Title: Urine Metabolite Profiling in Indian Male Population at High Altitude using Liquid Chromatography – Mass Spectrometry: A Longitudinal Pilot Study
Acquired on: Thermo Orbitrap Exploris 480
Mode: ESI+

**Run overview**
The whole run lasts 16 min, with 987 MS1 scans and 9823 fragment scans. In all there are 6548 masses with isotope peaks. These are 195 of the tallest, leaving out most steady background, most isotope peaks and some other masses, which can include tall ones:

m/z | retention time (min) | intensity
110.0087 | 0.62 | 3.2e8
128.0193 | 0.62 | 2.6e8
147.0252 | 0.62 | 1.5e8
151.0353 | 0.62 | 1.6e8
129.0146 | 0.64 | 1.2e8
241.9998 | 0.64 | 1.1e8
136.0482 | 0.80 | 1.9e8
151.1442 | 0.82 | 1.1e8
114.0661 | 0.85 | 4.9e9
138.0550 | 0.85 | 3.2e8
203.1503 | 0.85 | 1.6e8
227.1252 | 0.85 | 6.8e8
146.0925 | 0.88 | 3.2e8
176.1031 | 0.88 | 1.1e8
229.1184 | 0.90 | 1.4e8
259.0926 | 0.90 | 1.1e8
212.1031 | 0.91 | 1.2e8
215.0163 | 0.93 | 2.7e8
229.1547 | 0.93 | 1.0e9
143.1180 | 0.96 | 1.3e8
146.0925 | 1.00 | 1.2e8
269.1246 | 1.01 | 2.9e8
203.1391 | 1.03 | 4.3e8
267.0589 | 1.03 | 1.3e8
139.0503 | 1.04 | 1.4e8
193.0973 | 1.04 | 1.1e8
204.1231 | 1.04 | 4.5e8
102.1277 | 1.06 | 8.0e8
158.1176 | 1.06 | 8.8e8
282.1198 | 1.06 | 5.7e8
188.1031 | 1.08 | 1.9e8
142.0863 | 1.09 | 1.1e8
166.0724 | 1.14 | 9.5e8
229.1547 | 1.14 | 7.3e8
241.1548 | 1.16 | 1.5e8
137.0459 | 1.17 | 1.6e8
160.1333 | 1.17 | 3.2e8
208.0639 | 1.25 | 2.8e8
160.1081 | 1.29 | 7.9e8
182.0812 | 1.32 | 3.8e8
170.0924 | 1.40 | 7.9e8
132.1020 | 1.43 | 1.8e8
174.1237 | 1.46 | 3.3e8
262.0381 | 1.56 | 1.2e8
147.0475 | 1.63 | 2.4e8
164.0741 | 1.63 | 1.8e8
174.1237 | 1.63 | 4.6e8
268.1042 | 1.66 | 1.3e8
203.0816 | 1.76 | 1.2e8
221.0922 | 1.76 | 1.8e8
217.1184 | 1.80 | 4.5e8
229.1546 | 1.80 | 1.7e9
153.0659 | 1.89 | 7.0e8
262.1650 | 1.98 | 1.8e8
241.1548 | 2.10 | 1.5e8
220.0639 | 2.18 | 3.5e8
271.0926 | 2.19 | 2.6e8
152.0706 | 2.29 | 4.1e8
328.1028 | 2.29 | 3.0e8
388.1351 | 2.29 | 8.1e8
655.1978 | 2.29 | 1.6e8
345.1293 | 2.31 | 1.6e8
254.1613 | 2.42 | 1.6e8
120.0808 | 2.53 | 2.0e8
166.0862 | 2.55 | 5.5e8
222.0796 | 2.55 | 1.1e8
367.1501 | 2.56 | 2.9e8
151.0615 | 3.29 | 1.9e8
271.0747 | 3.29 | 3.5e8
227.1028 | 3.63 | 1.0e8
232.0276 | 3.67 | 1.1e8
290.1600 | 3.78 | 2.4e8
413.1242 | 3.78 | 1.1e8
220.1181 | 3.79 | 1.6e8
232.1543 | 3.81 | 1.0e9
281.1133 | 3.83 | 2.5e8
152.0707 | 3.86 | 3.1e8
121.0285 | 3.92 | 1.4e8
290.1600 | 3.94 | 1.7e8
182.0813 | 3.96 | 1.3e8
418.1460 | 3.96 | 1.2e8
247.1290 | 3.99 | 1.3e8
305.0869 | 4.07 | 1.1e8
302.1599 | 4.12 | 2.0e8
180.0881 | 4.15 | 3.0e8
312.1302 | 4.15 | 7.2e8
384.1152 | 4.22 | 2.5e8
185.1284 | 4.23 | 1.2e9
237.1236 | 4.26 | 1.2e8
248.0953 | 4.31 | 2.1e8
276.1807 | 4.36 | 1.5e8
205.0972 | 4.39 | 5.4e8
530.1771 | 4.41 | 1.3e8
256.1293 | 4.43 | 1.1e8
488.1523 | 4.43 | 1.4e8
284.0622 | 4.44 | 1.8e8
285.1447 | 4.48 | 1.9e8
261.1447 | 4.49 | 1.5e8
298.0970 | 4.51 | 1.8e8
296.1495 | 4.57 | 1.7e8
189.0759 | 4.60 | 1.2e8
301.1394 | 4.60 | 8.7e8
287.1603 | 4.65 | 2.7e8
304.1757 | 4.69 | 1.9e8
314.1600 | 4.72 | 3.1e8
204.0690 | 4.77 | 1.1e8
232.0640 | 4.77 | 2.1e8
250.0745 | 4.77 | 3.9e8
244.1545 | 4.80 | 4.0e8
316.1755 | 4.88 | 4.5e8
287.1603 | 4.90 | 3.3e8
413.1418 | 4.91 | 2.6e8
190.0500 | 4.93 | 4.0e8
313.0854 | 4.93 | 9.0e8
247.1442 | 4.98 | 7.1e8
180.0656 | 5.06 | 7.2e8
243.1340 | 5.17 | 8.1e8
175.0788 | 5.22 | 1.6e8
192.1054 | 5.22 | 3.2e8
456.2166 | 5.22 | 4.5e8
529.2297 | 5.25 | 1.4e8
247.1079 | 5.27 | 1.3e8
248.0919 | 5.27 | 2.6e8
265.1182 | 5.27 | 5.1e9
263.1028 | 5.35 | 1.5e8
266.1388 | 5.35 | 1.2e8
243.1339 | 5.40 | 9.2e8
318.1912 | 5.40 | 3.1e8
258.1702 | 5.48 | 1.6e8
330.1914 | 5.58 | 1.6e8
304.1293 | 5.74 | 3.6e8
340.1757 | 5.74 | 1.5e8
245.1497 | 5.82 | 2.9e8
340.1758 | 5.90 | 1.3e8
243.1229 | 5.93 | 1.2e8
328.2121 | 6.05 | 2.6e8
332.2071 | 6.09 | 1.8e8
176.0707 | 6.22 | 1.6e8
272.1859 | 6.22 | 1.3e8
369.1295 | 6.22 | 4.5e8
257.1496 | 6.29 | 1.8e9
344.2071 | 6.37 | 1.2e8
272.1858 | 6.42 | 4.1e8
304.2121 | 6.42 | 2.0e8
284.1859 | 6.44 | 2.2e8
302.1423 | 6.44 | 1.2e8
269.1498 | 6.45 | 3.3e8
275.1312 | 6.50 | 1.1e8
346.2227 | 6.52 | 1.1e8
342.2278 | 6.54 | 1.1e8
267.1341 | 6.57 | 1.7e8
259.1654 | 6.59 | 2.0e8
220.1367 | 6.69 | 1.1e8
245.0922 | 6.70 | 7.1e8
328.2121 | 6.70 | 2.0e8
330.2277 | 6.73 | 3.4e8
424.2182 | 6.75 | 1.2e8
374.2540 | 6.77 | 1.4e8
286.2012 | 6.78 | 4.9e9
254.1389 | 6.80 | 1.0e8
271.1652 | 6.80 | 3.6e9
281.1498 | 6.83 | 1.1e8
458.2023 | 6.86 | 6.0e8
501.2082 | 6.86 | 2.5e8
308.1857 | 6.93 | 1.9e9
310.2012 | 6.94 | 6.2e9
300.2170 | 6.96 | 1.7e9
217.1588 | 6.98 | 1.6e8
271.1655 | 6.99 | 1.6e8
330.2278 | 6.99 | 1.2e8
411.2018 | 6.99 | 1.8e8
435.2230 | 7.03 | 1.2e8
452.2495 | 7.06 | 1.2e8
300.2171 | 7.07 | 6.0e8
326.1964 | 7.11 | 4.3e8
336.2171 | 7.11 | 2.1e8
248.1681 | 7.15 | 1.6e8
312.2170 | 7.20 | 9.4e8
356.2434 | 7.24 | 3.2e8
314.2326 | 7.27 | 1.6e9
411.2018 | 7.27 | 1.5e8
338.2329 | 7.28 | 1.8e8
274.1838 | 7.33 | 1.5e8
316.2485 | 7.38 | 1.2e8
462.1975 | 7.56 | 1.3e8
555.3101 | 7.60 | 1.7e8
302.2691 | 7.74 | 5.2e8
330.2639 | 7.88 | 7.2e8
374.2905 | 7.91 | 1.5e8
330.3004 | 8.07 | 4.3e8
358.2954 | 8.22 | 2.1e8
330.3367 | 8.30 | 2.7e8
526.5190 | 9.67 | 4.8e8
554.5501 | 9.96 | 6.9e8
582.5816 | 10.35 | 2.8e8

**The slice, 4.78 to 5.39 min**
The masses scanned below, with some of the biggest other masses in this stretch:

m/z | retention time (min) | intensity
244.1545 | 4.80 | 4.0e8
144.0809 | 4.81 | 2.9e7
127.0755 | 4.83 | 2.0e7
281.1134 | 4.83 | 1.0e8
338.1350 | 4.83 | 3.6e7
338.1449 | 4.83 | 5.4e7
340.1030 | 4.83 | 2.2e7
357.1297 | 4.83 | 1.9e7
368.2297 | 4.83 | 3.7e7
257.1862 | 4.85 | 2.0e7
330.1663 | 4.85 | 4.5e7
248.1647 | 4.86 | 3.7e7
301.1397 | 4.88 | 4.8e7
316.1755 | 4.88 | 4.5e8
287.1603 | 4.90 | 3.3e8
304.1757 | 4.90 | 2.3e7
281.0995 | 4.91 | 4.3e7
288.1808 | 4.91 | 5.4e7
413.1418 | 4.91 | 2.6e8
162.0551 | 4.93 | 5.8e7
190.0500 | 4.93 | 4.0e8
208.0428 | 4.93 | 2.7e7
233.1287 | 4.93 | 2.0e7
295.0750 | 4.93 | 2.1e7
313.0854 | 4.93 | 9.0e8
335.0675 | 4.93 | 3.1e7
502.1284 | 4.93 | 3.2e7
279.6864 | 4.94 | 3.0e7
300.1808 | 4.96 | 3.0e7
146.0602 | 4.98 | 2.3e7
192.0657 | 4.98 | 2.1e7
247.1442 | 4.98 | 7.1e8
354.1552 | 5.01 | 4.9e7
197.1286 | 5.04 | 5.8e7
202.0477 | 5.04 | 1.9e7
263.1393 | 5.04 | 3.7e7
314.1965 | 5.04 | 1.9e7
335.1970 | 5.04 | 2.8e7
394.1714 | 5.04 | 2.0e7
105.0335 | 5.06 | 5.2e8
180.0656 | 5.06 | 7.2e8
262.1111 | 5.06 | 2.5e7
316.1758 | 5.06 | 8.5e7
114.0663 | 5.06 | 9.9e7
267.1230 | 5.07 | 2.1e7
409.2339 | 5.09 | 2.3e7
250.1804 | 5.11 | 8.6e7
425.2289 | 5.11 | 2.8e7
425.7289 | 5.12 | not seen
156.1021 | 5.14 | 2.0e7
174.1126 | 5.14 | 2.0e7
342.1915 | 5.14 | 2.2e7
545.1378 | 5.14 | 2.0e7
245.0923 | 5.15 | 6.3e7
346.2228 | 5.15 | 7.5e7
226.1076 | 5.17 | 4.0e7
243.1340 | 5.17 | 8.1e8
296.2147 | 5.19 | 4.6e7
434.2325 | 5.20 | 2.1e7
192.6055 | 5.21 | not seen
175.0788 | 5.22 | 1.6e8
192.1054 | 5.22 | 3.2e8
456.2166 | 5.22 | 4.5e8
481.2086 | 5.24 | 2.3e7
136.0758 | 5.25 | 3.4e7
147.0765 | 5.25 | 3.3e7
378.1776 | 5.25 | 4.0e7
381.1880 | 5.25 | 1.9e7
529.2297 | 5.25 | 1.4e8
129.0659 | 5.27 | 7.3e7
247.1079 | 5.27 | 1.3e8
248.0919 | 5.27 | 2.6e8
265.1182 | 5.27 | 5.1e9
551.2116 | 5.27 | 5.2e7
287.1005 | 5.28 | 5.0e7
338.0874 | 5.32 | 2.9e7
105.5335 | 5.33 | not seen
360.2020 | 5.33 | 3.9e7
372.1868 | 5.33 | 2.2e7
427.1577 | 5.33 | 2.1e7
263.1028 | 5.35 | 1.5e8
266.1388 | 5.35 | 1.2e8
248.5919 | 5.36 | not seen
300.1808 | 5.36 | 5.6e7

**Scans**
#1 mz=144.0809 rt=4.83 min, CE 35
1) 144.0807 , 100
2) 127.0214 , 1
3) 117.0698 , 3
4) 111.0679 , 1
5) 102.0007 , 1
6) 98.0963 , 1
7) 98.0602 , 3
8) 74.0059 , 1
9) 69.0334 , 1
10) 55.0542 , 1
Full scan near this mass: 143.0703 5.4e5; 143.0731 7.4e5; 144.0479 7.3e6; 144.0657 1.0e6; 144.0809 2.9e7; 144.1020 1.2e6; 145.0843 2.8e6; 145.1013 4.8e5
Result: Ion formula probably C10H10N+. This spectrum alone may not be enough to confirm it.

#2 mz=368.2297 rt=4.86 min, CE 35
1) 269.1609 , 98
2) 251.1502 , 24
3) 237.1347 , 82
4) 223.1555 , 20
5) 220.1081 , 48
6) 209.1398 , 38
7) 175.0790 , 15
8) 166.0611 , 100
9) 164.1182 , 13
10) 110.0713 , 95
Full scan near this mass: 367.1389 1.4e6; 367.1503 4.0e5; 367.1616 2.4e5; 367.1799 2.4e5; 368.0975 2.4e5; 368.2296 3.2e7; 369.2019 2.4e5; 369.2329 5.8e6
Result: Tentatively CC(C)CC(NC(=O)C(Cc1cnc[nH]1)NC(=O)C(N)C(C)C)C(=O)O or a related isomer (C17H29N5O4, [M+H]+). (p = 0.52). Class: Polypeptides.
Possible structures for C17H29N5O4 [M+H]+ (probability):
0.12 CCC(C)C(NC(=O)C(Cc1cnc[nH]1)NC(=O)C(N)C(C)C)C(=O)O
0.12 CC(C)CC(NC(=O)C(Cc1cnc[nH]1)NC(=O)C(N)C(C)C)C(=O)O
0.76 other
Peak assignments:
110.0713 C5H8N3+
164.1182 C9H14N3+
166.0611 C7H8N3O2+
209.1398 C10H17N4O+ (loss of C7H13NO3)
220.1081 C11H14N3O2+ (loss of C6H16N2O2)
223.1555 C11H19N4O+ (loss of C6H11NO3)
237.1347 C11H17N4O2+ (loss of C6H13NO2)
251.1502 C12H19N4O2+ (loss of C5H11NO2)
269.1609 C12H21N4O3+ (loss of C5H9NO)

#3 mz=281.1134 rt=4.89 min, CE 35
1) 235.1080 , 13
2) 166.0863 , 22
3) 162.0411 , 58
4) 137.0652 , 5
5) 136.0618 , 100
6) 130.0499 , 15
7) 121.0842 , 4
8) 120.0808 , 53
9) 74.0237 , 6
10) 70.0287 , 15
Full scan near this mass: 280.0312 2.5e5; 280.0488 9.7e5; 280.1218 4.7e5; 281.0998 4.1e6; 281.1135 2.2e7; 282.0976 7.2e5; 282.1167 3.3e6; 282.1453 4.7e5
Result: Ion formula C13H17N2O5+; adduct and structure open.

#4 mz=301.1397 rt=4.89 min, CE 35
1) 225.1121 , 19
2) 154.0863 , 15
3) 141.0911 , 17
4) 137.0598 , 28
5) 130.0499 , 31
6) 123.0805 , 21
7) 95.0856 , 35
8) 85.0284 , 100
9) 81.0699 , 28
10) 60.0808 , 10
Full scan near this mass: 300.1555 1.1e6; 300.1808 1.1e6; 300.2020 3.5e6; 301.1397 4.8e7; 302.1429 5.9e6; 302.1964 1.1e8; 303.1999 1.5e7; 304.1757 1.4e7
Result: Ion formula probably C13H21N2O6+. (p = 0.81).
Peak assignments:
60.0808 C3H10N+
81.0699 C6H9+
85.0284 C4H5O2+
95.0856 C7H11+
123.0805 C8H11O+ (loss of C5H10N2O5)
130.0499 C5H8NO3+ (loss of C8H13NO3)
137.0598 C8H9O2+ (loss of C5H12N2O4)
141.0911 C8H13O2+ (loss of C5H8N2O4)
154.0863 C8H12NO2+ (loss of C5H9NO4)
225.1121 C12H17O4+ (loss of CH4N2O2)

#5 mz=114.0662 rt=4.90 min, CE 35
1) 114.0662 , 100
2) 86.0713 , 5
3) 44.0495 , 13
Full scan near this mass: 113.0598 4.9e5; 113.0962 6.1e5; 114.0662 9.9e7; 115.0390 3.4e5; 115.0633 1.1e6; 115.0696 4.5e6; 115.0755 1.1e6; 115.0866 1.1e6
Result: [M+H]+ of C4H7N3O, probably Creatinine, CN1CC(=O)NC1=N. (p = 0.85).
Possible structures for C4H7N3O [M+H]+ (probability):
0.85 Creatinine, CN1CC(=O)NC1=N
0.15 other
Peak assignments:
44.0495 C2H6N+ (loss of C2H2N2O)
86.0713 C3H8N3+ (loss of CO)
114.0662 C4H8N3O+ (precursor)

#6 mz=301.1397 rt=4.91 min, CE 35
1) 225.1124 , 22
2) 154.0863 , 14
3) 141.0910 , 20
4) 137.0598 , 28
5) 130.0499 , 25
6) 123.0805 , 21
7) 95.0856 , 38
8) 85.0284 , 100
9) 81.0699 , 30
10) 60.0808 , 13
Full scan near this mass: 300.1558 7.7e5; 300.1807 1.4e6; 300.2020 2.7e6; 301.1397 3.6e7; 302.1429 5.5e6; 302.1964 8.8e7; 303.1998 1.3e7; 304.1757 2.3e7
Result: Ion formula probably C13H21N2O6+. (p = 0.81).
Peak assignments:
60.0808 C3H10N+
81.0699 C6H9+
85.0284 C4H5O2+
95.0856 C7H11+
123.0805 C8H11O+ (loss of C5H10N2O5)
130.0499 C5H8NO3+ (loss of C8H13NO3)
137.0598 C8H9O2+ (loss of C5H12N2O4)
141.0910 C8H13O2+ (loss of C5H8N2O4)
154.0863 C8H12NO2+ (loss of C5H9NO4)
225.1124 C12H17O4+ (loss of CH4N2O2)

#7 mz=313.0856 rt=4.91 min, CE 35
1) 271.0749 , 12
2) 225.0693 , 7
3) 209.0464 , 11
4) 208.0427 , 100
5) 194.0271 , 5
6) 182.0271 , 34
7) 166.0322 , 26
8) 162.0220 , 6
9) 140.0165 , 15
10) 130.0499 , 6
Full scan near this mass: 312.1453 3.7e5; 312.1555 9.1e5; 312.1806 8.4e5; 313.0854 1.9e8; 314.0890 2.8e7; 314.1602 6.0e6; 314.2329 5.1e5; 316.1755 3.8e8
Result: [M+H]+ of C13H16N2O5S, probably Acetaminophen mercapturate, CC(=O)Nc1ccc(O)c(SCC(NC(C)=O)C(=O)O)c1. (p = 0.75).
Possible structures for C13H16N2O5S [M+H]+ (probability):
0.75 Acetaminophen mercapturate, CC(=O)Nc1ccc(O)c(SCC(NC(C)=O)C(=O)O)c1
0.25 other
Peak assignments:
130.0499 C5H8NO3+ (piece *CC(NC(C)=O)C(=O)O)
140.0165 C6H6NOS+ (loss of C7H11NO4)
162.0220 C5H8NO3S+ (piece *SCC(NC(C)=O)C(=O)O)
166.0322 C8H8NOS+ (loss of C5H9NO4)
182.0271 C8H8NO2S+ (piece *Sc1cc(NC(C)=O)ccc1O)
194.0271 C9H8NO2S+ (loss of C4H9NO3)
208.0427 C10H10NO2S+ (loss of C3H7NO3)
225.0693 C10H13N2O2S+ (loss of C3H4O3)
271.0749 C11H15N2O4S+ (loss of C2H2O)

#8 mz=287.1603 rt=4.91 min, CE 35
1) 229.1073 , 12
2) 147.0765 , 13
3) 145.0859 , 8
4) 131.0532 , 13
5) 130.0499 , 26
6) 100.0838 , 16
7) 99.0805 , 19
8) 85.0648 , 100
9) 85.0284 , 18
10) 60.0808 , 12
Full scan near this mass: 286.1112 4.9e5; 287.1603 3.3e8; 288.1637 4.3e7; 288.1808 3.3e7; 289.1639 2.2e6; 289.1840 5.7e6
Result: Likely formula C13H22N2O5 ([M+H]+, ion C13H23N2O5+). (p = 0.77). Class: Carboxylic acids and derivatives.
Peak assignments:
60.0808 C3H10N+
85.0284 C4H5O2+
85.0648 C5H9O+
99.0805 C6H11O+ (loss of C7H12N2O4)
130.0499 C5H8NO3+ (loss of C8H15NO2)
145.0859 C7H13O3+ (loss of C6H10N2O2)
147.0765 C5H11N2O3+ (loss of C8H12O2)
229.1073 C11H17O5+ (loss of C2H6N2)

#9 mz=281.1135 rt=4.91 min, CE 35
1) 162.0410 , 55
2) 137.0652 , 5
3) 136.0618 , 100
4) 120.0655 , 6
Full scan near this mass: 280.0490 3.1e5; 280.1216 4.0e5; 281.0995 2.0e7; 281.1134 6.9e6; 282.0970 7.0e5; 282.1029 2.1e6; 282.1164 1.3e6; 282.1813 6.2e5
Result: Ion formula C13H17N2O5+; adduct and structure open. This scan alone may not settle the call. The spectrum may be mixed.

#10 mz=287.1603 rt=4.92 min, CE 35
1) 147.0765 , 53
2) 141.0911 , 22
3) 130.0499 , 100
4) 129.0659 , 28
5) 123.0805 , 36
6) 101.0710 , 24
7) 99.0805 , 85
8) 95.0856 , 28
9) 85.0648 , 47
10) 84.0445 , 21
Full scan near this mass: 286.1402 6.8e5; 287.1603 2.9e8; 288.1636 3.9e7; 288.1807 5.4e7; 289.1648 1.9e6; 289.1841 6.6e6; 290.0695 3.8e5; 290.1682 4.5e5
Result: Likely formula C13H22N2O5 ([M+H]+, ion C13H23N2O5+). (p = 0.81). Class: Carboxylic acids and derivatives.
Peak assignments:
84.0445 C4H6NO+
85.0648 C5H9O+
95.0856 C7H11+ (loss of C6H12N2O5)
99.0805 C6H11O+ (loss of C7H12N2O4)
101.0710 C4H9N2O+ (loss of C9H14O4)
123.0805 C8H11O+ (loss of C5H12N2O4)
129.0659 C5H9N2O2+ (loss of C8H14O3)
130.0499 C5H8NO3+ (loss of C8H15NO2)
141.0911 C8H13O2+ (loss of C5H10N2O3)
147.0765 C5H11N2O3+ (loss of C8H12O2)

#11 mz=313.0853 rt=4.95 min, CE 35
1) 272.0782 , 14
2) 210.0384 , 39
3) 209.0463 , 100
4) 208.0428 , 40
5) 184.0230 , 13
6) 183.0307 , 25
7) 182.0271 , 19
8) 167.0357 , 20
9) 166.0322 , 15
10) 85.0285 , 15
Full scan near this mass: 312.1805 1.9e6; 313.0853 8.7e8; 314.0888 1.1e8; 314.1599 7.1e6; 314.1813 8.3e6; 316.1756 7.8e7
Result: [M+H]+ of C13H16N2O5S, probably Acetaminophen mercapturate, CC(=O)Nc1ccc(O)c(SCC(NC(C)=O)C(=O)O)c1. (p = 0.71). Class: Carboxylic acids and derivatives.
Possible structures for C13H16N2O5S [M+H]+ (probability):
0.71 Acetaminophen mercapturate, CC(=O)Nc1ccc(O)c(SCC(NC(C)=O)C(=O)O)c1
0.29 other
Peak assignments:
85.0285 C4H5O2+
166.0322 C8H8NOS+ (loss of C5H9NO4)
182.0271 C8H8NO2S+ (piece *Sc1cc(NC(C)=O)ccc1O)
208.0428 C10H10NO2S+ (loss of C3H7NO3)
209.0463 C13H7NO2+•

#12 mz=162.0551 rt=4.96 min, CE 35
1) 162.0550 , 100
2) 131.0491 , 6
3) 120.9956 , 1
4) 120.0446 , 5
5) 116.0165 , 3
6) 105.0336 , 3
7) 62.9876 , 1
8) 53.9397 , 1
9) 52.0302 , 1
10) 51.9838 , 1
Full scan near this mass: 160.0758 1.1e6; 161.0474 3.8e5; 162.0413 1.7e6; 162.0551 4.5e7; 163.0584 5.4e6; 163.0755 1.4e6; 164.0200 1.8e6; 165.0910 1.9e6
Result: Ion formula C9H8NO2+; adduct and structure open. Possibly formed in the source.

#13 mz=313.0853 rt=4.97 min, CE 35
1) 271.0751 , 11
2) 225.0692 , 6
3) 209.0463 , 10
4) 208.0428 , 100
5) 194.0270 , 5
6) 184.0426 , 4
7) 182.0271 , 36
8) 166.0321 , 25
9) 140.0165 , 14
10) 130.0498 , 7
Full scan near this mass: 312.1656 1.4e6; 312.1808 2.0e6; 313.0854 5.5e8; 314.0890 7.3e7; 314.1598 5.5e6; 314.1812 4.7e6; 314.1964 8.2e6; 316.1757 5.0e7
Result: [M+H]+ of C13H16N2O5S, probably Acetaminophen mercapturate, CC(=O)Nc1ccc(O)c(SCC(NC(C)=O)C(=O)O)c1. (p = 0.75). Class: Carboxylic acids and derivatives.
Possible structures for C13H16N2O5S [M+H]+ (probability):
0.75 Acetaminophen mercapturate, CC(=O)Nc1ccc(O)c(SCC(NC(C)=O)C(=O)O)c1
0.25 other
Peak assignments:
130.0498 C5H8NO3+ (piece *CC(NC(C)=O)C(=O)O)
140.0165 C6H6NOS+ (loss of C7H11NO4)
166.0321 C8H8NOS+ (loss of C5H9NO4)
182.0271 C8H8NO2S+ (piece *Sc1cc(NC(C)=O)ccc1O)
184.0426 C8H10NO2S+ (piece *Sc1cc(NC(C)=O)ccc1O)
194.0270 C9H8NO2S+ (loss of C4H9NO3)
208.0428 C10H10NO2S+ (loss of C3H7NO3)
225.0692 C10H13N2O2S+ (loss of C3H4O3)
271.0751 C11H15N2O4S+ (loss of C2H2O)

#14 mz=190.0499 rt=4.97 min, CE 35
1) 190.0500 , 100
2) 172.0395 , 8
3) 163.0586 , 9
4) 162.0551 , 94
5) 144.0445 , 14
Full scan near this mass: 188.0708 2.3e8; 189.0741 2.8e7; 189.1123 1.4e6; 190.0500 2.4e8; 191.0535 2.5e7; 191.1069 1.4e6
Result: [M+H]+ of C10H7NO3, probably Kynurenic acid, O=C(O)c1cc(=O)c2ccccc2[nH]1. (p = 0.78). Class: Quinolines and derivatives.
Possible structures for C10H7NO3 [M+H]+ (probability):
0.78 Kynurenic acid, O=C(O)c1cc(=O)c2ccccc2[nH]1
0.05 8-hydroxy-2-quinolinecarboxylic acid, O=C(O)c1ccc2cccc(O)c2n1
0.17 other
Peak assignments:
144.0445 C9H6NO+ (loss of CH2O2)
162.0551 C9H8NO2+ (loss of CO)
172.0395 C10H6NO2+ (loss of H2O)
190.0500 C10H8NO3+ (precursor)

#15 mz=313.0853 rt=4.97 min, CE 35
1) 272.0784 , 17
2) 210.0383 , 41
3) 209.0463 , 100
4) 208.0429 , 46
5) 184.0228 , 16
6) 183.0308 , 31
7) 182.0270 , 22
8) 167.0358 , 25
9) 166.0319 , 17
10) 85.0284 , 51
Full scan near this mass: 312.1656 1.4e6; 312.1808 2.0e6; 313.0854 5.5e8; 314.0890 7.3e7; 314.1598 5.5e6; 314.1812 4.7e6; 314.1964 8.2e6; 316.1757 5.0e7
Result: [M+H]+ of C13H16N2O5S, probably Acetaminophen mercapturate, CC(=O)Nc1ccc(O)c(SCC(NC(C)=O)C(=O)O)c1. (p = 0.71). Class: Carboxylic acids and derivatives.
Possible structures for C13H16N2O5S [M+H]+ (probability):
0.71 Acetaminophen mercapturate, CC(=O)Nc1ccc(O)c(SCC(NC(C)=O)C(=O)O)c1
0.29 other
Peak assignments:
85.0284 C4H5O2+
166.0319 C8H8NOS+ (loss of C5H9NO4)
182.0270 C8H8NO2S+ (piece *Sc1cc(NC(C)=O)ccc1O)
208.0429 C10H10NO2S+ (loss of C3H7NO3)
209.0463 C13H7NO2+•

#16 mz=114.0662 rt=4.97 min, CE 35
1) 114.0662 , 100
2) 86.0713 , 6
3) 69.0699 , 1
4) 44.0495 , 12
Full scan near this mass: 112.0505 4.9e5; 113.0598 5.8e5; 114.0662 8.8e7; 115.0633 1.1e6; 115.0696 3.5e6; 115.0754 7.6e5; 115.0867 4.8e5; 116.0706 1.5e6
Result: Likely formula C4H7N3O ([M+H]+, ion C4H8N3O+). (p = 0.88).
Possible structures for C4H7N3O [M+H]+ (probability):
0.36 Creatinine, CN1CC(=O)NC1=N
0.64 other
Peak assignments:
44.0495 C2H6N+ (loss of C2H2N2O)
86.0713 C3H8N3+ (loss of CO)
114.0662 C4H8N3O+ (precursor)

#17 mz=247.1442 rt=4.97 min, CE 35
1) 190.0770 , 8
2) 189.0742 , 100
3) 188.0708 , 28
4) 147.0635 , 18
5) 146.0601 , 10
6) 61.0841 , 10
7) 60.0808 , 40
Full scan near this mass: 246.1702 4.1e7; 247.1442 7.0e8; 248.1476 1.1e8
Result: Ion formula C14H19N2O2+; adduct and structure open. Much of the strong signal is not assigned to this ion.

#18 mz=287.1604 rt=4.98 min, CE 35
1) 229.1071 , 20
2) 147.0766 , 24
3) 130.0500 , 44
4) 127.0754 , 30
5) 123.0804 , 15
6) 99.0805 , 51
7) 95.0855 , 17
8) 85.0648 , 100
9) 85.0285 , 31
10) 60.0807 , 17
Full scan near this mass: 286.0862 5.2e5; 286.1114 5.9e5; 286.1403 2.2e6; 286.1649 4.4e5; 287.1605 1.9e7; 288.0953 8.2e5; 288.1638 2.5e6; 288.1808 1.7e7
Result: Ion formula probably C13H23N2O5+. (p = 0.83). Class: Carboxylic acids and derivatives.
Peak assignments:
60.0807 C3H10N+
85.0285 C4H5O2+
85.0648 C5H9O+
95.0855 C7H11+ (loss of C6H12N2O5)
99.0805 C6H11O+ (loss of C7H12N2O4)
123.0804 C8H11O+ (loss of C5H12N2O4)
127.0754 C7H11O2+ (loss of C6H12N2O3)
130.0500 C5H8NO3+ (loss of C8H15NO2)
147.0766 C5H11N2O3+ (loss of C8H12O2)
229.1071 C11H17O5+ (loss of C2H6N2)

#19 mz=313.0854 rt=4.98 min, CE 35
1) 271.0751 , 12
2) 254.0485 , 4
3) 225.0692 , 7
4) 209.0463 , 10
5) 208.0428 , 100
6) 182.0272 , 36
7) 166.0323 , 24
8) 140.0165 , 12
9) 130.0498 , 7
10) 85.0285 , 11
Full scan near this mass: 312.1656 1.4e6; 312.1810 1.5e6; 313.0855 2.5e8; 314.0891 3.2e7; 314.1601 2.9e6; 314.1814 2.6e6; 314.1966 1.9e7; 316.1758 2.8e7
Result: [M+H]+ of C13H16N2O5S, probably Acetaminophen mercapturate, CC(=O)Nc1ccc(O)c(SCC(NC(C)=O)C(=O)O)c1. (p = 0.74). Class: Carboxylic acids and derivatives.
Possible structures for C13H16N2O5S [M+H]+ (probability):
0.74 Acetaminophen mercapturate, CC(=O)Nc1ccc(O)c(SCC(NC(C)=O)C(=O)O)c1
0.26 other
Peak assignments:
85.0285 C4H5O2+
130.0498 C5H8NO3+ (piece *CC(NC(C)=O)C(=O)O)
140.0165 C6H6NOS+ (loss of C7H11NO4)
166.0323 C8H8NOS+ (loss of C5H9NO4)
182.0272 C8H8NO2S+ (piece *Sc1cc(NC(C)=O)ccc1O)
208.0428 C10H10NO2S+ (loss of C3H7NO3)
225.0692 C10H13N2O2S+ (loss of C3H4O3)
254.0485 C11H12NO4S+ (loss of C2H5NO)
271.0751 C11H15N2O4S+ (loss of C2H2O)

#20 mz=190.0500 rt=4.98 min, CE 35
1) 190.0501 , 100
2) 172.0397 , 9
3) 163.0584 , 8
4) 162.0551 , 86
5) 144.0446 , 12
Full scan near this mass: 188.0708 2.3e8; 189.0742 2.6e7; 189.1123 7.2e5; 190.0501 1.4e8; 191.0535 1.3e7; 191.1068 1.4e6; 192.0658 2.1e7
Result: [M+H]+ of C10H7NO3, probably Kynurenic acid, O=C(O)c1cc(=O)c2ccccc2[nH]1. (p = 0.78). Class: Quinolines and derivatives.
Possible structures for C10H7NO3 [M+H]+ (probability):
0.78 Kynurenic acid, O=C(O)c1cc(=O)c2ccccc2[nH]1
0.05 8-hydroxy-2-quinolinecarboxylic acid, O=C(O)c1ccc2cccc(O)c2n1
0.17 other
Peak assignments:
144.0446 C9H6NO+ (loss of CH2O2)
162.0551 C9H8NO2+ (loss of CO)
172.0397 C10H6NO2+ (loss of H2O)
190.0501 C10H8NO3+ (precursor)

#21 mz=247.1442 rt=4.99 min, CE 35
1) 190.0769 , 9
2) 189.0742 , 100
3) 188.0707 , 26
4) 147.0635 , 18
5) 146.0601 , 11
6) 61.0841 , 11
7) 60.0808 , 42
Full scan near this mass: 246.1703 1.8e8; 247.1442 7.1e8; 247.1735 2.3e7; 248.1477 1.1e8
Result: Ion formula C14H19N2O2+; adduct and structure open. Much of the strong signal is not assigned to this ion.

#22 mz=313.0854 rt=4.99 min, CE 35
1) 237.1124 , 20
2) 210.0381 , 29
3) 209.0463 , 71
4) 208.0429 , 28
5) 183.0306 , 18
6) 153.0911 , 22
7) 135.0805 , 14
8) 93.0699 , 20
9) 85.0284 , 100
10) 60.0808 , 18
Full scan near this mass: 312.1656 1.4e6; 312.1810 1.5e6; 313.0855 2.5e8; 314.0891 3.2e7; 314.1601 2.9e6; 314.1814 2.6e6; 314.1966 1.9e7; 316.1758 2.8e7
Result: Tentatively Acetaminophen mercapturate, CC(=O)Nc1ccc(O)c(SCC(NC(C)=O)C(=O)O)c1 (C13H16N2O5S, [M+H]+). (p = 0.65). Class: Carboxylic acids and derivatives. This scan alone may not settle the call.
Possible structures for C13H16N2O5S [M+H]+ (probability):
0.65 Acetaminophen mercapturate, CC(=O)Nc1ccc(O)c(SCC(NC(C)=O)C(=O)O)c1
0.35 other
Peak assignments:
60.0808 C3H10N+
85.0284 C4H5O2+
93.0699 C7H9+
135.0805 C9H11O+ (loss of C4H6N2O4S)
153.0911 C9H13O2+ (loss of C4H4N2O3S)
208.0429 C10H10NO2S+ (loss of C3H7NO3)
209.0463 C13H7NO2+•
237.1124 C13H17O4+ (loss of N2OS)

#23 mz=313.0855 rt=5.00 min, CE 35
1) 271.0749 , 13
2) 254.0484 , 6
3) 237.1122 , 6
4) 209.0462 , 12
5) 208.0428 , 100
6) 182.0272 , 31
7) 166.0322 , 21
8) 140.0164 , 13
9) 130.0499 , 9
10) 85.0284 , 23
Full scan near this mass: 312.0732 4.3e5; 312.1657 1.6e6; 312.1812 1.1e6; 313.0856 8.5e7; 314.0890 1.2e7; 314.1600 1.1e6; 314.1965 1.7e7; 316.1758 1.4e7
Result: Tentatively Acetaminophen mercapturate, CC(=O)Nc1ccc(O)c(SCC(NC(C)=O)C(=O)O)c1 (C13H16N2O5S, [M+H]+). (p = 0.60). Class: Carboxylic acids and derivatives.
Possible structures for C13H16N2O5S [M+H]+ (probability):
0.60 Acetaminophen mercapturate, CC(=O)Nc1ccc(O)c(SCC(NC(C)=O)C(=O)O)c1
0.40 other
Peak assignments:
85.0284 C4H5O2+
130.0499 C5H8NO3+ (loss of C8H9NO2S)
140.0164 C6H6NOS+ (loss of C7H11NO4)
166.0322 C8H8NOS+ (loss of C5H9NO4)
182.0272 C8H8NO2S+ (loss of C5H9NO3)
208.0428 C10H10NO2S+ (loss of C3H7NO3)
237.1122 C13H17O4+ (loss of N2OS)
254.0484 C11H12NO4S+ (loss of C2H5NO)
271.0749 C11H15N2O4S+ (loss of C2H2O)

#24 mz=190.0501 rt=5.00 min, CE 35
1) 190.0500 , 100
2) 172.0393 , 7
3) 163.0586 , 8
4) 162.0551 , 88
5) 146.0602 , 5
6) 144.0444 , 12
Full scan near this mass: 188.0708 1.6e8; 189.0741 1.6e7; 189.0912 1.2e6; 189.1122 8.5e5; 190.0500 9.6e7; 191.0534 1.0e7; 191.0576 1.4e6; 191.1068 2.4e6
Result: [M+H]+ of C10H7NO3, probably Kynurenic acid, O=C(O)c1cc(=O)c2ccccc2[nH]1. (p = 0.78).
Possible structures for C10H7NO3 [M+H]+ (probability):
0.78 Kynurenic acid, O=C(O)c1cc(=O)c2ccccc2[nH]1
0.05 8-hydroxy-2-quinolinecarboxylic acid, O=C(O)c1ccc2cccc(O)c2n1
0.17 other
Peak assignments:
144.0444 C9H6NO+ (loss of CH2O2)
146.0602 C9H8NO+ (loss of CO2)
162.0551 C9H8NO2+ (loss of CO)
172.0393 C10H6NO2+ (loss of H2O)
190.0500 C10H8NO3+ (precursor)

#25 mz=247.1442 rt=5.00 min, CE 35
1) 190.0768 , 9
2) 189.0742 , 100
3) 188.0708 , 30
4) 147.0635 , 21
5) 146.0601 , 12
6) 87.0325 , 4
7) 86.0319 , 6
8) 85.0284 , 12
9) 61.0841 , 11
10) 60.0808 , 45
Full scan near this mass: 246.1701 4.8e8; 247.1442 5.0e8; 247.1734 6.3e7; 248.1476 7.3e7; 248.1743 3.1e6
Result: Ion formula C14H19N2O2+; adduct and structure open. Much of the strong signal is not assigned to this ion.

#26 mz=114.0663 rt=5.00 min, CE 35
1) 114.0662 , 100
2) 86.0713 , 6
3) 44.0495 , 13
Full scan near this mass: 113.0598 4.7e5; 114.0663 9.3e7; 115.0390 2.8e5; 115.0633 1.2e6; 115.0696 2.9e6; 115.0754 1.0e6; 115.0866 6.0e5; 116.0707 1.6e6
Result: [M+H]+ of C4H7N3O, probably Creatinine, CN1CC(=O)NC1=N. (p = 0.85).
Possible structures for C4H7N3O [M+H]+ (probability):
0.85 Creatinine, CN1CC(=O)NC1=N
0.15 other
Peak assignments:
44.0495 C2H6N+ (loss of C2H2N2O)
86.0713 C3H8N3+ (loss of CO)
114.0662 C4H8N3O+ (precursor)

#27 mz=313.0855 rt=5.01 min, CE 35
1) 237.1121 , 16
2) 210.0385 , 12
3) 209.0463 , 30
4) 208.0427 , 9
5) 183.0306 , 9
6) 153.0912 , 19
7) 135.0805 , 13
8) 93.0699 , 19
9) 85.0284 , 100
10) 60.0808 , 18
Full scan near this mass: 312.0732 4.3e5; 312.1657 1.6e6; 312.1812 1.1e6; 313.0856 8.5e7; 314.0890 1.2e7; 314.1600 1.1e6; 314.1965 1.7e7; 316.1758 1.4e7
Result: Tentatively Acetaminophen mercapturate, CC(=O)Nc1ccc(O)c(SCC(NC(C)=O)C(=O)O)c1 (C13H16N2O5S, [M+H]+). (p = 0.65). Class: Carboxylic acids and derivatives. This scan alone may not settle the call.
Possible structures for C13H16N2O5S [M+H]+ (probability):
0.65 Acetaminophen mercapturate, CC(=O)Nc1ccc(O)c(SCC(NC(C)=O)C(=O)O)c1
0.35 other
Peak assignments:
60.0808 C3H10N+
85.0284 C4H5O2+
93.0699 C7H9+
135.0805 C9H11O+ (loss of C4H6N2O4S)
153.0912 C9H13O2+ (loss of C4H4N2O3S)
208.0427 C10H10NO2S+ (loss of C3H7NO3)
209.0463 C13H7NO2+•
237.1121 C13H17O4+ (loss of N2OS)

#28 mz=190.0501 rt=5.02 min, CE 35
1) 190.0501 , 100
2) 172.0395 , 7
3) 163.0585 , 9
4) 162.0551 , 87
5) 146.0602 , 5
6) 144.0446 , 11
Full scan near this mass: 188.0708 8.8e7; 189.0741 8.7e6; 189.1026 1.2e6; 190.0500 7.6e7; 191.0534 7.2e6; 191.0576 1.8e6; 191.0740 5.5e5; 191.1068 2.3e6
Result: [M+H]+ of C10H7NO3, probably Kynurenic acid, O=C(O)c1cc(=O)c2ccccc2[nH]1. (p = 0.78). Class: Quinolines and derivatives.
Possible structures for C10H7NO3 [M+H]+ (probability):
0.78 Kynurenic acid, O=C(O)c1cc(=O)c2ccccc2[nH]1
0.05 8-hydroxy-2-quinolinecarboxylic acid, O=C(O)c1ccc2cccc(O)c2n1
0.17 other
Peak assignments:
144.0446 C9H6NO+ (loss of CH2O2)
146.0602 C9H8NO+ (loss of CO2)
162.0551 C9H8NO2+ (loss of CO)
172.0395 C10H6NO2+ (loss of H2O)
190.0501 C10H8NO3+ (precursor)

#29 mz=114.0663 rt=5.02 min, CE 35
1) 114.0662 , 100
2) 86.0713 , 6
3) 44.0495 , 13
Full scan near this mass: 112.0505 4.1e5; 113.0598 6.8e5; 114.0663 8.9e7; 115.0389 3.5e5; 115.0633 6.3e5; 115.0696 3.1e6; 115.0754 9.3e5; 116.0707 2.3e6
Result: [M+H]+ of C4H7N3O, probably Creatinine, CN1CC(=O)NC1=N. (p = 0.85).
Possible structures for C4H7N3O [M+H]+ (probability):
0.85 Creatinine, CN1CC(=O)NC1=N
0.15 other
Peak assignments:
44.0495 C2H6N+ (loss of C2H2N2O)
86.0713 C3H8N3+ (loss of CO)
114.0662 C4H8N3O+ (precursor)

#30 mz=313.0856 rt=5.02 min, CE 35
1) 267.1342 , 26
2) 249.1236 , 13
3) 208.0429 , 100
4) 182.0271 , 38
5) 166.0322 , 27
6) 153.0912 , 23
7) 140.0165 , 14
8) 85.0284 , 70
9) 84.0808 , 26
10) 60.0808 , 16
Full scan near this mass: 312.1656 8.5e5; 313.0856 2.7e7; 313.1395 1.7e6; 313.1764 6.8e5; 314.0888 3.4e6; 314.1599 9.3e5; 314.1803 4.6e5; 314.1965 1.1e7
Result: Tentatively Acetaminophen mercapturate, CC(=O)Nc1ccc(O)c(SCC(NC(C)=O)C(=O)O)c1 (C13H16N2O5S, [M+H]+). (p = 0.65). Class: Carboxylic acids and derivatives. This scan alone may not settle the call.
Possible structures for C13H16N2O5S [M+H]+ (probability):
0.65 Acetaminophen mercapturate, CC(=O)Nc1ccc(O)c(SCC(NC(C)=O)C(=O)O)c1
0.35 other
Peak assignments:
60.0808 C3H10N+
84.0808 C5H10N+
85.0284 C4H5O2+
140.0165 C6H6NOS+ (loss of C7H11NO4)
153.0912 C9H13O2+ (loss of C4H4N2O3S)
166.0322 C8H8NOS+ (loss of C5H9NO4)
182.0271 C8H8NO2S+ (loss of C5H9NO3)
208.0429 C10H10NO2S+ (loss of C3H7NO3)
249.1236 C13H17N2O3+ (loss of O2S)

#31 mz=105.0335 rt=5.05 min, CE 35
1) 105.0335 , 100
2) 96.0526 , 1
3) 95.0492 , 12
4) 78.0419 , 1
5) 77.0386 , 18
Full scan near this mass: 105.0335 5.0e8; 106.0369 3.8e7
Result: Ion formula C7H5O+; adduct and structure open. This scan alone may not settle the call. (p = 0.95).
Peak assignments:
77.0386 C6H5+ (loss of CO)
105.0335 C7H5O+ (precursor)

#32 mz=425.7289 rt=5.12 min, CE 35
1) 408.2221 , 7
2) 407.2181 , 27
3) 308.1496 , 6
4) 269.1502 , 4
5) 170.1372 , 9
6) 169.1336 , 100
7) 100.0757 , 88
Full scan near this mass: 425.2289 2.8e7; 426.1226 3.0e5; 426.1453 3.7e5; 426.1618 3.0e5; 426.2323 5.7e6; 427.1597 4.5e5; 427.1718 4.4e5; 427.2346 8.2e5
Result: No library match. Formula: undetermined. Low-mass fragments fit 169.1336 C9H17N2O+, 100.0757 C5H10NO+.

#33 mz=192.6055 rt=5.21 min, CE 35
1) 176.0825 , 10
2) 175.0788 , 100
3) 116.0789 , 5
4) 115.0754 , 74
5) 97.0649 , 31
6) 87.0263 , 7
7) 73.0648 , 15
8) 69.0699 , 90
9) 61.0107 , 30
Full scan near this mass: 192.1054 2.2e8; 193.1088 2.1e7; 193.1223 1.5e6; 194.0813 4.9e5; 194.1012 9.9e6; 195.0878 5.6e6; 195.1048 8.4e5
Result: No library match. Formula: undetermined.

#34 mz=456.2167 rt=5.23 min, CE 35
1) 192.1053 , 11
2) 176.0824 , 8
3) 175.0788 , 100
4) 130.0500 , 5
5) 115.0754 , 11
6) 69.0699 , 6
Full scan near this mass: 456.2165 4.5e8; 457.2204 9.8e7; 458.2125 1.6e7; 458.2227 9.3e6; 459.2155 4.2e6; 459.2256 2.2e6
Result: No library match. Tentative formulas, best first: C21H34N3O6S+, score 0.81. The first would be C21H33N3O6S as [M+H]+. If C21H34N3O6S+: fragments: 192.1053 C8H18NO2S+, 175.0788 C8H15O2S+, 130.0500 C5H8NO3+, 115.0754 C6H11O2+, 69.0699 C5H9+.

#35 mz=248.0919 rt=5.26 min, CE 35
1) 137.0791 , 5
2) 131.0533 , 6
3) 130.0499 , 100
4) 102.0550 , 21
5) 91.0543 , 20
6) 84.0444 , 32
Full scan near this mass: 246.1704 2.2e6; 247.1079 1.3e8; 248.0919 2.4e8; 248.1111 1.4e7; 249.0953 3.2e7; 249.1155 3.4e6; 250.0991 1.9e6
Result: Tentatively N-Phenylacetylglutamic acid, O=C(O)CCC(NC(=O)Cc1ccccc1)C(=O)O or a related isomer (C13H15NO5, [M+H-H2O]+). (p = 0.62). Class: Carboxylic acids and derivatives.
Possible structures for C13H15NO5 [M+H-H2O]+ (probability):
0.44 N-Phenylacetylglutamic acid, O=C(O)CCC(NC(=O)Cc1ccccc1)C(=O)O
0.56 other
Peak assignments:
84.0444 C4H6NO+ (loss of C9H8O3)
91.0543 C7H7+ (loss of C6H7NO4)
102.0550 C4H8NO2+ (loss of C9H6O2)
130.0499 C5H8NO3+ (loss of C8H6O)

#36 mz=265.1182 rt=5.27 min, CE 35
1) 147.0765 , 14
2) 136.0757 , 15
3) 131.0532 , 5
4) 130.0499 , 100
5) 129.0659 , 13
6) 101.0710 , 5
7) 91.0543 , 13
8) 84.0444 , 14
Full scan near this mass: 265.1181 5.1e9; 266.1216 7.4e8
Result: [M+H]+, C13H16N2O4, NC(=O)CCC(NC(=O)Cc1ccccc1)C(=O)O, Phenylacetylglutamine [level 2] Regioisomers cannot be ruled out by MS2.
Peak assignments:
84.0444 C4H6NO+ (loss of C9H11NO3)
91.0543 C7H7+ benzyl/tropylium
101.0710 C4H9N2O+ (loss of C9H8O3)
129.0659 C5H9N2O2+ (loss of C8H8O2)
130.0499 C5H8NO3+ (piece *C(CCC(N)=O)C(=O)O)
136.0757 C8H10NO+ (piece *NC(=O)Cc1ccccc1)
147.0765 C5H11N2O3+ (piece *NC(CCC(N)=O)C(=O)O)

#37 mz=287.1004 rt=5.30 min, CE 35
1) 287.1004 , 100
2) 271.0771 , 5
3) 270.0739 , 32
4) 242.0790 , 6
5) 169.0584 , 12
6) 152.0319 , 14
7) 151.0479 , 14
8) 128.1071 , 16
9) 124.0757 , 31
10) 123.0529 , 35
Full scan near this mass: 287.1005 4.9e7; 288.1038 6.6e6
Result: Comes out with scan 36, and the two masses fit one molecule, C13H16N2O4, as [M+H]+ there and [M+Na]+ here. [M+Na]+ of C13H16N2O4, probably Phenylacetylglutamine, NC(=O)CCC(NC(=O)Cc1ccccc1)C(=O)O. (p = 0.89). Class: Carboxylic acids and derivatives.
Possible structures for C13H16N2O4 [M+Na]+ (probability):
0.89 Phenylacetylglutamine, NC(=O)CCC(NC(=O)Cc1ccccc1)C(=O)O
0.11 other
Peak assignments:
123.0529 C4H8N2NaO+ (loss of C9H8O3)
124.0757 C7H10NO+ (loss of C6H6NNaO3)
128.1071 C7H14NO+ (loss of C6H2NNaO3)
151.0479 C5H8N2NaO2+ (loss of C8H8O2)
152.0319 C5H7NNaO3+ (loss of C8H9NO)
169.0584 C5H10N2NaO3+ (loss of C8H6O)
242.0790 C12H13NNaO3+ (loss of CH3NO)
270.0739 C13H13NNaO4+ (loss of NH3)
287.1004 C13H16N2NaO4+ (precursor)

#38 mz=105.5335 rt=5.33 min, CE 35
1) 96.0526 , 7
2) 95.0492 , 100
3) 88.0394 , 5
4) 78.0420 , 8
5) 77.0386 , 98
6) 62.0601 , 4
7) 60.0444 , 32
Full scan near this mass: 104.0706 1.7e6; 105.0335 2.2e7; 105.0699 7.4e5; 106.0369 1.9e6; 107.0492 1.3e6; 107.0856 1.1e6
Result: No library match. Formula: undetermined.

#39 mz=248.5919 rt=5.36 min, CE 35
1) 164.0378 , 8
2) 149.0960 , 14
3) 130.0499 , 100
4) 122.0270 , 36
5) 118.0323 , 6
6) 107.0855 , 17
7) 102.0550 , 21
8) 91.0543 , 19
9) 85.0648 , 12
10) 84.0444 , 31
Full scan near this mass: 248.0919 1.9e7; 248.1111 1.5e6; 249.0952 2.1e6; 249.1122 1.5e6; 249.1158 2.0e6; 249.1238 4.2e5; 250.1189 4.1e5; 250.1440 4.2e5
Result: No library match. Formula: undetermined.

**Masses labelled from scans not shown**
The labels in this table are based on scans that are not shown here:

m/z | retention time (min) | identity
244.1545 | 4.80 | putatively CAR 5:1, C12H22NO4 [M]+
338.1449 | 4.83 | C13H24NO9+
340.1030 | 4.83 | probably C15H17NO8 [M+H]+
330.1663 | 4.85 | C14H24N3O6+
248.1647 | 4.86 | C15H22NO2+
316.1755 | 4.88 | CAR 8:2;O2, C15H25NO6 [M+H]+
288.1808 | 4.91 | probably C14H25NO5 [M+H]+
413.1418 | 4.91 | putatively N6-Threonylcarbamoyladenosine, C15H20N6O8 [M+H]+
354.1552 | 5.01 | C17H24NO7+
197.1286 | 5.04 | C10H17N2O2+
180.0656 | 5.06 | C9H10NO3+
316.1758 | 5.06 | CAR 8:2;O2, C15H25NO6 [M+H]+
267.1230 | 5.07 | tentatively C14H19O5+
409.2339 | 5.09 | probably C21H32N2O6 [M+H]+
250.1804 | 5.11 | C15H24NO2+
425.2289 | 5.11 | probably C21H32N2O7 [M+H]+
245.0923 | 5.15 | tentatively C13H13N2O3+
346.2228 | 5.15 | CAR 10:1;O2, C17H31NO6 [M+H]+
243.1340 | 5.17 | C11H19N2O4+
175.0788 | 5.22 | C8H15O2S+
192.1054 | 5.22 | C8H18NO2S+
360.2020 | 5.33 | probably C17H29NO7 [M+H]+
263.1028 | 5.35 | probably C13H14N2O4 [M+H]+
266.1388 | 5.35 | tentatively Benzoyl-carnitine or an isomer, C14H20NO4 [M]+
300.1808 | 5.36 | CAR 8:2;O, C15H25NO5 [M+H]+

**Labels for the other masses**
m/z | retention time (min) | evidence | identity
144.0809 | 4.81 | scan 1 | tentatively C10H10N+
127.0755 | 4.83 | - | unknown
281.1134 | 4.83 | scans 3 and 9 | probably C13H17N2O5+
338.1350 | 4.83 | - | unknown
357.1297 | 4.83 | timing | probably [M+NH4]+ of the molecule that gives 340.1030 (C15H17NO8)
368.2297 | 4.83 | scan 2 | tentatively CC(C)CC(NC(=O)C(Cc1cnc[nH]1)NC(=O)C(N)C(C)C)C(=O)O or an isomer, C17H29N5O4 [M+H]+
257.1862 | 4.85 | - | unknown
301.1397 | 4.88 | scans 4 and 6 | tentatively C13H21N2O6+
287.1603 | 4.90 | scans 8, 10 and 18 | probably C13H22N2O5 [M+H]+
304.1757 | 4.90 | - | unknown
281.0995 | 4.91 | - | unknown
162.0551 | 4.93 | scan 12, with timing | C9H8NO2+, probably an in-source fragment of the molecule that gives 190.0500 (likely Kynurenic acid)
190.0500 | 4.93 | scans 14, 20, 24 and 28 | likely Kynurenic acid, C10H7NO3 [M+H]+
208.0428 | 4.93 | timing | probably an in-source fragment of the molecule that gives 313.0854 (likely Acetaminophen mercapturate)
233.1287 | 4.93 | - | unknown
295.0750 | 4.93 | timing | probably [M+H-H2O]+ of the molecule that gives 313.0854 (likely Acetaminophen mercapturate)
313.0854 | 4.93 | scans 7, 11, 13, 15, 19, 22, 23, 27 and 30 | likely Acetaminophen mercapturate, C13H16N2O5S [M+H]+
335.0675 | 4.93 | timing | probably [M+Na]+ of the molecule that gives 313.0854 (likely Acetaminophen mercapturate)
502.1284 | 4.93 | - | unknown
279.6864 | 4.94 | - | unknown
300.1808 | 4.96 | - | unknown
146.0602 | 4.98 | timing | probably an in-source fragment of the molecule that gives 247.1442 (C14H19N2O2+)
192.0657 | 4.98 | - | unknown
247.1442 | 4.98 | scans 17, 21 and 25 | probably C14H19N2O2+ (the spectrum may be mixed)
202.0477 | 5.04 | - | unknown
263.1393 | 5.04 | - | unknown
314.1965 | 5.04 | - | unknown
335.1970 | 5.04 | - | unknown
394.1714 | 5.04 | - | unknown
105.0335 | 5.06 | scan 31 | probably C7H5O+
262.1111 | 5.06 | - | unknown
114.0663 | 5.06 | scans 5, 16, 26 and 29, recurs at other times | likely Creatinine, C4H7N3O [M+H]+ (perhaps background, or a peak's tail)
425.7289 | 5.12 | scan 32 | unknown
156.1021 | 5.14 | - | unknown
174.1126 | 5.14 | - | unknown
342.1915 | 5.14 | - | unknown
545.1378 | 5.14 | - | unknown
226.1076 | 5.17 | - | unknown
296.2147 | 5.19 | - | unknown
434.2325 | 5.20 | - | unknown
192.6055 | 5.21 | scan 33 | unknown
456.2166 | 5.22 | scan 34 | unknown
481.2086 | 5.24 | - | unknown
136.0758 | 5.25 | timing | probably an in-source fragment of the molecule that gives 265.1182 (putatively Phenylacetylglutamine)
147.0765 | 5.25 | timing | probably an in-source fragment of the molecule that gives 265.1182 (putatively Phenylacetylglutamine)
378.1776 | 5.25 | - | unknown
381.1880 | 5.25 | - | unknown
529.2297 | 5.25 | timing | probably [2M+H]+ of the molecule that gives 265.1182 (putatively Phenylacetylglutamine)
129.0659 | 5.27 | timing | probably an in-source fragment of the molecule that gives 265.1182 (putatively Phenylacetylglutamine)
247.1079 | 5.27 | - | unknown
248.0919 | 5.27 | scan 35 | tentatively N-Phenylacetylglutamic acid or an isomer, C13H15NO5 [M+H-H2O]+
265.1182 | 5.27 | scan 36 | putatively Phenylacetylglutamine, C13H16N2O4 [M+H]+
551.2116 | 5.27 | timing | probably [2M+Na]+ of the molecule that gives 265.1182 (putatively Phenylacetylglutamine)
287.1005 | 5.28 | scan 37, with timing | probably [M+Na]+ of the molecule that gives 265.1182 (putatively Phenylacetylglutamine)
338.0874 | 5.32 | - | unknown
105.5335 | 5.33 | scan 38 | unknown
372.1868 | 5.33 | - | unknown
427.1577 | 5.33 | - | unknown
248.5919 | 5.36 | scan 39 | unknown

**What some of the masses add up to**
- At 4.83 min, 2 masses probably come from one molecule, C15H17NO8: 340.1030 [M+H]+ and 357.1297 [M+NH4]+.
- At 4.93 min, 4 masses probably come from one molecule, likely Acetaminophen mercapturate (C13H16N2O5S): 313.0854 [M+H]+, 335.0675 [M+Na]+, 295.0750 [M+H-H2O]+ and 208.0428 fragment.
- At 4.93 min, 2 masses probably come from one molecule, likely Kynurenic acid (C10H7NO3): 190.0500 [M+H]+ and 162.0551 fragment.
- At 5.27 min, 7 masses probably come from one molecule, putatively Phenylacetylglutamine (C13H16N2O4): 265.1182 [M+H]+, 287.1005 [M+Na]+, 529.2297 [2M+H]+, 551.2116 [2M+Na]+, 129.0659 fragment, 136.0758 fragment and 147.0765 fragment.